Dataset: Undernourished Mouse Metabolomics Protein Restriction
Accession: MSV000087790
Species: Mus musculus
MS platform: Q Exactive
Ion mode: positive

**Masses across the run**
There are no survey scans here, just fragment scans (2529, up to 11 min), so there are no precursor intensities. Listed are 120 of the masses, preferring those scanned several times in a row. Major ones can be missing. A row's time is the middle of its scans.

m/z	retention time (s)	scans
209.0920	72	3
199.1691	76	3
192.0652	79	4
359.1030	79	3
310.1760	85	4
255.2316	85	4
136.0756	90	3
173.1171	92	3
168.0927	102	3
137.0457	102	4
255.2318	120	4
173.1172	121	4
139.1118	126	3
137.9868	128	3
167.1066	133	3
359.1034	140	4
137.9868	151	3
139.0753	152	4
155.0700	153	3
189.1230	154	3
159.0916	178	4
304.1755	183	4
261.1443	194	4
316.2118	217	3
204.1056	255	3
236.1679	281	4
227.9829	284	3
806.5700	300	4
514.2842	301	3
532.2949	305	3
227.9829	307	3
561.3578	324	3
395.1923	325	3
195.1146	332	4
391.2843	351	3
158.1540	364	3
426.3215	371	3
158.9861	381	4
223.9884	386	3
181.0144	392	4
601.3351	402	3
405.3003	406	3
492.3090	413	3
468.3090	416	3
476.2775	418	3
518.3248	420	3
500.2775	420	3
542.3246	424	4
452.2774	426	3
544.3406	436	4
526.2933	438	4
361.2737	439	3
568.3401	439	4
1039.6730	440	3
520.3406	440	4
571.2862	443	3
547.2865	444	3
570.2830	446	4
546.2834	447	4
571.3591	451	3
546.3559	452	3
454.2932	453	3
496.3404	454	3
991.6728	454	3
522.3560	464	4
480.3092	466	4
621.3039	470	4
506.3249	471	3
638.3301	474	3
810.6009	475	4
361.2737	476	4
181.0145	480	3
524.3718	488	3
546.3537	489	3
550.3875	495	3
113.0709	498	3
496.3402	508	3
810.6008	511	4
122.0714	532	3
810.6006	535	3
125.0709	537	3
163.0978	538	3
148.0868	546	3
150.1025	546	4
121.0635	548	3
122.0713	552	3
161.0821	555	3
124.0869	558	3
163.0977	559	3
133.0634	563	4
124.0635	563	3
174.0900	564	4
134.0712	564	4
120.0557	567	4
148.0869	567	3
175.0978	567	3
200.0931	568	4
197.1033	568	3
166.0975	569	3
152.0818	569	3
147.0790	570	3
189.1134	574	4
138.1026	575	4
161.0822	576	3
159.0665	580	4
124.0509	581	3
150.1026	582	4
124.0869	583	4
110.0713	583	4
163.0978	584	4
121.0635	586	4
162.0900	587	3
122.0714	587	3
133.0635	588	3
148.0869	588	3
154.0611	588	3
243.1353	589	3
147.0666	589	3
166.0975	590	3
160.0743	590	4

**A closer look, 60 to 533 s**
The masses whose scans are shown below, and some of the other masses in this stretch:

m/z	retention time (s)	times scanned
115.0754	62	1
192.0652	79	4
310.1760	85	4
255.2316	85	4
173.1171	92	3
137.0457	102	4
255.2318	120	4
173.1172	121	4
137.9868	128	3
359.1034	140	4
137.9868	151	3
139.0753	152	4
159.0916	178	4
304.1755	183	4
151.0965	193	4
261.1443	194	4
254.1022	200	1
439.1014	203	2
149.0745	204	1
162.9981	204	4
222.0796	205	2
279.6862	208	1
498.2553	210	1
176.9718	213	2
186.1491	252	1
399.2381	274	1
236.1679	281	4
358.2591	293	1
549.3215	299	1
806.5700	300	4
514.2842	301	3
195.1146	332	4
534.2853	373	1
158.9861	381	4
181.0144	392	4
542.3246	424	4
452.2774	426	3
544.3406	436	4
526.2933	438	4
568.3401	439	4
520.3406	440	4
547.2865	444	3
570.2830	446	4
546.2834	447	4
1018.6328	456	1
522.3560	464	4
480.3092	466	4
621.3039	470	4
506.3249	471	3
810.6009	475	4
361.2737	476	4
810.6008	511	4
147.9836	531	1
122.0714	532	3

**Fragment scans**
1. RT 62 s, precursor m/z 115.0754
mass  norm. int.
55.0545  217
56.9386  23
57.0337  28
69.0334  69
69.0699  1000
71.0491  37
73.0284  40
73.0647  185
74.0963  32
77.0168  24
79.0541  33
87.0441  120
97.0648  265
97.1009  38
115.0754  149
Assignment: Level 3: related to the [M+H]+ ion of Mevalolactone, CC1(O)CCOC(=O)C1, with -O (-15.9949 Da). Likely C6H10O2, observed as [M+H]+. Probably one oxygen fewer (a deoxy form); the site is not known. The link is tentative.

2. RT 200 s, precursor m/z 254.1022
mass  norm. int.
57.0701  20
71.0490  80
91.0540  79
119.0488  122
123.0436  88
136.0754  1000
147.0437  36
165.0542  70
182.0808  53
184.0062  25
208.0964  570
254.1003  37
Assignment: Losses from the precursor: CH2O2 to 208.0964. [M+H]+ of C12H15NO5; best candidate, uncertain: N-Lactoyl-tyrosine (N-Lac-Tyr), CC(O)C(=O)NC(Cc1ccc(O)cc1)C(=O)O. Confidence 0.64.
Chance of each structure for C12H15NO5 [M+H]+: 0.64 N-Lactoyl-tyrosine (N-Lac-Tyr), CC(O)C(=O)NC(Cc1ccc(O)cc1)C(=O)O; 0.36 something else

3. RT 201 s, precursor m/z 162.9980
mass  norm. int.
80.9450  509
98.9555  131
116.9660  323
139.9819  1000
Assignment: Reads as inorganic or metal-containing ion. Confidence 0.80.

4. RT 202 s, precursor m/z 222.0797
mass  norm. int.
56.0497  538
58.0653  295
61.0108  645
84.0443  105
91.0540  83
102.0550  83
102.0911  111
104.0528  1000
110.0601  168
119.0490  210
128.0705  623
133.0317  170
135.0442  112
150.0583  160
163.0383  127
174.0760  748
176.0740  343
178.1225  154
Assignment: Losses from the precursor: CH2O2 to 176.0740, CH4S to 174.0760. [M+H]+ of C8H15NO4S, probably N-lactoyl-Methionine, CSCCC(NC(=O)C(C)O)C(=O)O. Confidence 0.75. Class: Carboxylic acids and derivatives.
Chance of each structure for C8H15NO4S [M+H]+: 0.75 N-lactoyl-Methionine, CSCCC(NC(=O)C(C)O)C(=O)O; 0.25 something else

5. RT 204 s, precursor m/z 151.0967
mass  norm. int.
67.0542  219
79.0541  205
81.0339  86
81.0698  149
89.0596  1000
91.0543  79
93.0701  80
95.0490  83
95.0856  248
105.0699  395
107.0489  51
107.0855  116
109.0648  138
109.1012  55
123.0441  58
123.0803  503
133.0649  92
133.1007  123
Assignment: [M+H]+ of C6H14O4, probably Triethylene glycol, OCCOCCOCCO.

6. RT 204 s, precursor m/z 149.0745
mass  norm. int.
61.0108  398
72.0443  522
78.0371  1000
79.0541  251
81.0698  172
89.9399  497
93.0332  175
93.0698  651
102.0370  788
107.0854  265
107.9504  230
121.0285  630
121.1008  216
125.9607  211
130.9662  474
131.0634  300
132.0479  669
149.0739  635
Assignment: Losses from the precursor: NH3 to 132.0479, H2O to 131.0634. Composition C5H13N2OS+; not identified further. This scan alone may not settle the call.

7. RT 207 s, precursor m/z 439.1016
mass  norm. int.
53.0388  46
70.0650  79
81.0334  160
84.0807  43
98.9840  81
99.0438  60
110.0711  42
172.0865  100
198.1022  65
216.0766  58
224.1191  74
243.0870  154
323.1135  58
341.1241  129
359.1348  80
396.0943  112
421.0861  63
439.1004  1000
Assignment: Composition C17H20N4O8P+; not identified further. Confidence 0.99. Class: Pteridines and derivatives.

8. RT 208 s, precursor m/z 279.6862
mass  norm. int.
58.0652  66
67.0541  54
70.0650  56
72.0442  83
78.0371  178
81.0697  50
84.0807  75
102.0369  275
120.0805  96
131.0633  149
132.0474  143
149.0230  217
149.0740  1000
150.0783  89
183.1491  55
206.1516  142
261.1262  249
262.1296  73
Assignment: By mass alone: 72.0442 C3H6NO+, 70.0650 C4H8N+, 67.0541 C5H7+, 58.0652 C3H8N+. No confident formula. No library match.

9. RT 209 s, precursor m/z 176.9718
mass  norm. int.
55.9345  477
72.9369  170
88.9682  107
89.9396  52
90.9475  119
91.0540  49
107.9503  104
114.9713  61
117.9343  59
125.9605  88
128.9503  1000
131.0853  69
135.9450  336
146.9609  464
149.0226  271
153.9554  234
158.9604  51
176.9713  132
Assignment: Reads as inorganic or metal-containing ion. Confidence 0.80.

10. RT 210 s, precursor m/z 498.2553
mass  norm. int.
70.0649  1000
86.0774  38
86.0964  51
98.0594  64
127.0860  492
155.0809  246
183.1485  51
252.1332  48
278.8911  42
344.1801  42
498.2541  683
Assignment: Ion formula probably C22H36N5O8+. This ion alone may not settle the call. Confidence 0.53.

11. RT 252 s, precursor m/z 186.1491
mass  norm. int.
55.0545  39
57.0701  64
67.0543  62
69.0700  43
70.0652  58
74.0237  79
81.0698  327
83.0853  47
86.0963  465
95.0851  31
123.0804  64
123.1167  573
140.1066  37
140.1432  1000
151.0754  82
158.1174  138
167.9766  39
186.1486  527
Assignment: Ion C10H20NO2+, likely [M+H]+ of C10H19NO2; structure open. Confidence 0.86. Class: Carboxylic acids and derivatives.
Chance of each structure for C10H19NO2 [M+H]+: 0.14 2-aminodec-9-enoic acid, C=CCCCCCCC(N)C(=O)O; 0.12 5-pentylpyrrolidine-2-carboxylic acid, CCCCCC1CCC(C(=O)O)N1; 0.03 6-butylpiperidine-2-carboxylic acid, CCCCC1CCCC(C(=O)O)N1; 0.71 something else

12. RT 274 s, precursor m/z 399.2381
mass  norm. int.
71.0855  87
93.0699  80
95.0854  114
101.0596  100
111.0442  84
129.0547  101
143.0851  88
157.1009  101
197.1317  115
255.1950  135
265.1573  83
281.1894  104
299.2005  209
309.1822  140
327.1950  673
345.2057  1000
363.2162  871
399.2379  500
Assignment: Losses from the precursor: 2 H2O to 363.2162, 3 H2O to 345.2057. Ion C21H35O7+, likely [M+H]+ of C21H34O7; structure open. Confidence 0.80. Class: Steroids and steroid derivatives.

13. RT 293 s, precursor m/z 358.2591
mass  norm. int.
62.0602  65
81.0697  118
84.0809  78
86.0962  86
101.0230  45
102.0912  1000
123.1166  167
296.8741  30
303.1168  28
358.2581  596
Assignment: Ion formula probably C19H36NO5+. Confidence 0.61.
Chance of each structure for C19H35NO5 [M+H]+: 0.12 CCCCOC(=O)CCC(=O)OC1CC(C)(C)N(CCO)C(C)(C)C1 (in silico); 0.88 something else

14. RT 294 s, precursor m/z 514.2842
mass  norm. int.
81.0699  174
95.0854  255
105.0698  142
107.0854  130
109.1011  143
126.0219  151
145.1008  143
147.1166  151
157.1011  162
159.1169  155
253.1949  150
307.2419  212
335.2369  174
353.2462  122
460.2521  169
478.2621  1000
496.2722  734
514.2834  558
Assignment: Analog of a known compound (CC(CCC(=O)O)C1CCC2C3C(=O)C(O)C4CC(O)CCC4(C)C3CCC12C); mass difference +107.0041, +C2H5NO2S. Ion C26H44NO7S+, neutral C26H43NO7S. The formula is firmer than the structure.

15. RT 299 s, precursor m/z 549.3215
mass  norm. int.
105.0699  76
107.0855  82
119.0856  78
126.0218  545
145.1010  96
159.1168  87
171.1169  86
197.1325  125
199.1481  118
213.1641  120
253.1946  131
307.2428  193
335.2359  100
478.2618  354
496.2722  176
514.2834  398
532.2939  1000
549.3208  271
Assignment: Losses from the precursor: NH3 to 532.2939, H2O + NH3 to 514.2834. [M+NH4]+ of C26H45NO8S; a weak lead is CC(CC(O)C(=O)NCCS(=O)(=O)O)C1CCC2C3C(O)CC4CC(O)CCC4(C)C3CC(O)C12C or something close to it. Confidence 0.51. Class: Steroids and steroid derivatives.
Chance of each structure for C26H45NO8S [M+NH4]+: 0.25 CC(CC(O)C(=O)NCCS(=O)(=O)O)C1CCC2C3C(O)CC4CC(O)CCC4(C)C3CC(O)C12C; 0.07 CC(CC(O)C(=O)NCCS(=O)(=O)O)C1CC(O)C2C3C(O)CC4CC(O)CCC4(C)C3CCC12C; 0.68 something else

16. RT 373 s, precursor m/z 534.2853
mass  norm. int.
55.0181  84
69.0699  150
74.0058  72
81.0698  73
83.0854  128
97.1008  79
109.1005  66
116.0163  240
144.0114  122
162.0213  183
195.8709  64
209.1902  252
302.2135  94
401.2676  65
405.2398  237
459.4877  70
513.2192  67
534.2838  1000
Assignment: Ion C24H44N3O8S+, likely [M+H]+ of C24H43N3O8S; structure open. Confidence 0.90. Class: Carboxylic acids and derivatives.
Chance of each structure for C24H43N3O8S [M+H]+: 0.13 CCCCCCCCCCCC(CC(=O)O)SCC(NC(=O)CCC(N)C(=O)O)C(=O)NCC(=O)O (in silico); 0.06 CCCCCCCCCCC(O)C(CC=O)SCC(NC(=O)CCC(N)C(=O)O)C(=O)NCC(=O)O; 0.81 something else

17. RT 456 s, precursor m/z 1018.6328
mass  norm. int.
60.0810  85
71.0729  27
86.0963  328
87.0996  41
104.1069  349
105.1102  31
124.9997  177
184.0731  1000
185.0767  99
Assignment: By mass alone: 104.1069 C5H14NO+, 86.0963 C5H12N+, 60.0810 C3H10N+. No confident formula. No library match.

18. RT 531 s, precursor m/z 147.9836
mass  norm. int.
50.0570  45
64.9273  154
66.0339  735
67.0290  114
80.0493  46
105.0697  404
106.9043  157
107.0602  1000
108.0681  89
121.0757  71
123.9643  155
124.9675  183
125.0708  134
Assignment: No confident formula. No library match.

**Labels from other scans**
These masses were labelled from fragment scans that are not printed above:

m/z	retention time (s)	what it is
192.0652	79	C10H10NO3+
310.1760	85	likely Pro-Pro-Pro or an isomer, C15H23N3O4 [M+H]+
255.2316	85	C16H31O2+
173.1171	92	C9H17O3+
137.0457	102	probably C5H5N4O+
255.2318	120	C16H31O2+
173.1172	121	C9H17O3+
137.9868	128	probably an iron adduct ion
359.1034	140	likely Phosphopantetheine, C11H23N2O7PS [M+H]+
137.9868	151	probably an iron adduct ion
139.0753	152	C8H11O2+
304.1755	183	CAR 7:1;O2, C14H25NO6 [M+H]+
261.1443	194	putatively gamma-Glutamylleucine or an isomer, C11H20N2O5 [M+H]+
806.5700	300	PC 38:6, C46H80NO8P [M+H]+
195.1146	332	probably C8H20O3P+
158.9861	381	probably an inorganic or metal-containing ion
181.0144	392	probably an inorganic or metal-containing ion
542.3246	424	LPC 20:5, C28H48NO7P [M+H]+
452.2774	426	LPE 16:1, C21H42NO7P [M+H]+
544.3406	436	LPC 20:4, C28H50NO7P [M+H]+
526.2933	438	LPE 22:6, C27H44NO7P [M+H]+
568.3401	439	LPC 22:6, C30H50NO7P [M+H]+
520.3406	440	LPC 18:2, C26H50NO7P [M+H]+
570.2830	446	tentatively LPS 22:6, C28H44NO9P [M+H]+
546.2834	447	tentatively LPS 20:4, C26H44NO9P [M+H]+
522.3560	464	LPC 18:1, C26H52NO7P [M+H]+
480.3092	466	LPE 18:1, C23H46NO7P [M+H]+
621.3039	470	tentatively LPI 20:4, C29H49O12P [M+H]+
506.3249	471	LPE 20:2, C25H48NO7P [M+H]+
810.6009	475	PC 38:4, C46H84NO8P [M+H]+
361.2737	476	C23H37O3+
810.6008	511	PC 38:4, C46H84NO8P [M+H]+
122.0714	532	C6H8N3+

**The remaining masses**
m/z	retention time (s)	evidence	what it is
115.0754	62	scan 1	probably C6H10O2 [M+H]+
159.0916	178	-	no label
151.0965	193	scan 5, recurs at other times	likely Triethylene glycol, C6H14O4 [M+H]+, usually a lab contaminant (perhaps background, or a peak's tail)
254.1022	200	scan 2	tentatively N-Lactoyl-tyrosine (N-Lac-Tyr), C12H15NO5 [M+H]+
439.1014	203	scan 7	C17H20N4O8P+
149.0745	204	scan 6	probably C5H13N2OS+
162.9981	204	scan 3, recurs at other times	probably an inorganic or metal-containing ion (perhaps background, or a peak's tail)
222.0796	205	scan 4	likely N-lactoyl-Methionine, C8H15NO4S [M+H]+
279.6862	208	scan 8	no label
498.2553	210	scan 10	tentatively C22H36N5O8+
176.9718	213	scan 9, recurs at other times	probably an inorganic or metal-containing ion (perhaps background, or a peak's tail)
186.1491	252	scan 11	probably C10H19NO2 [M+H]+
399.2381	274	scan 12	probably C21H34O7 [M+H]+
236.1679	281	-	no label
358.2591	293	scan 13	tentatively C19H36NO5+
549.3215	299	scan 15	tentatively CC(CC(O)C(=O)NCCS(=O)(=O)O)C1CCC2C3C(O)CC4CC(O)CCC4(C)C3CC(O)C12C or an isomer, C26H45NO8S [M+NH4]+
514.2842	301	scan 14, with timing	probably [M+H-H2O]+ of the molecule that gives 549.3215 (C26H45NO8S)
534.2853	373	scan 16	probably C24H43N3O8S [M+H]+
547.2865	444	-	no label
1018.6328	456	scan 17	no label
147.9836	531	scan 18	no label

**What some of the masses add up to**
- At 299 s, 2 masses probably come from one molecule, tentatively CC(CC(O)C(=O)NCCS(=O)(=O)O)C1CCC2C3C(O)CC4CC(O)CCC4(C)C3CC(O)C12C or an isomer (C26H45NO8S): 549.3215 [M+NH4]+ and 514.2842 [M+H-H2O]+.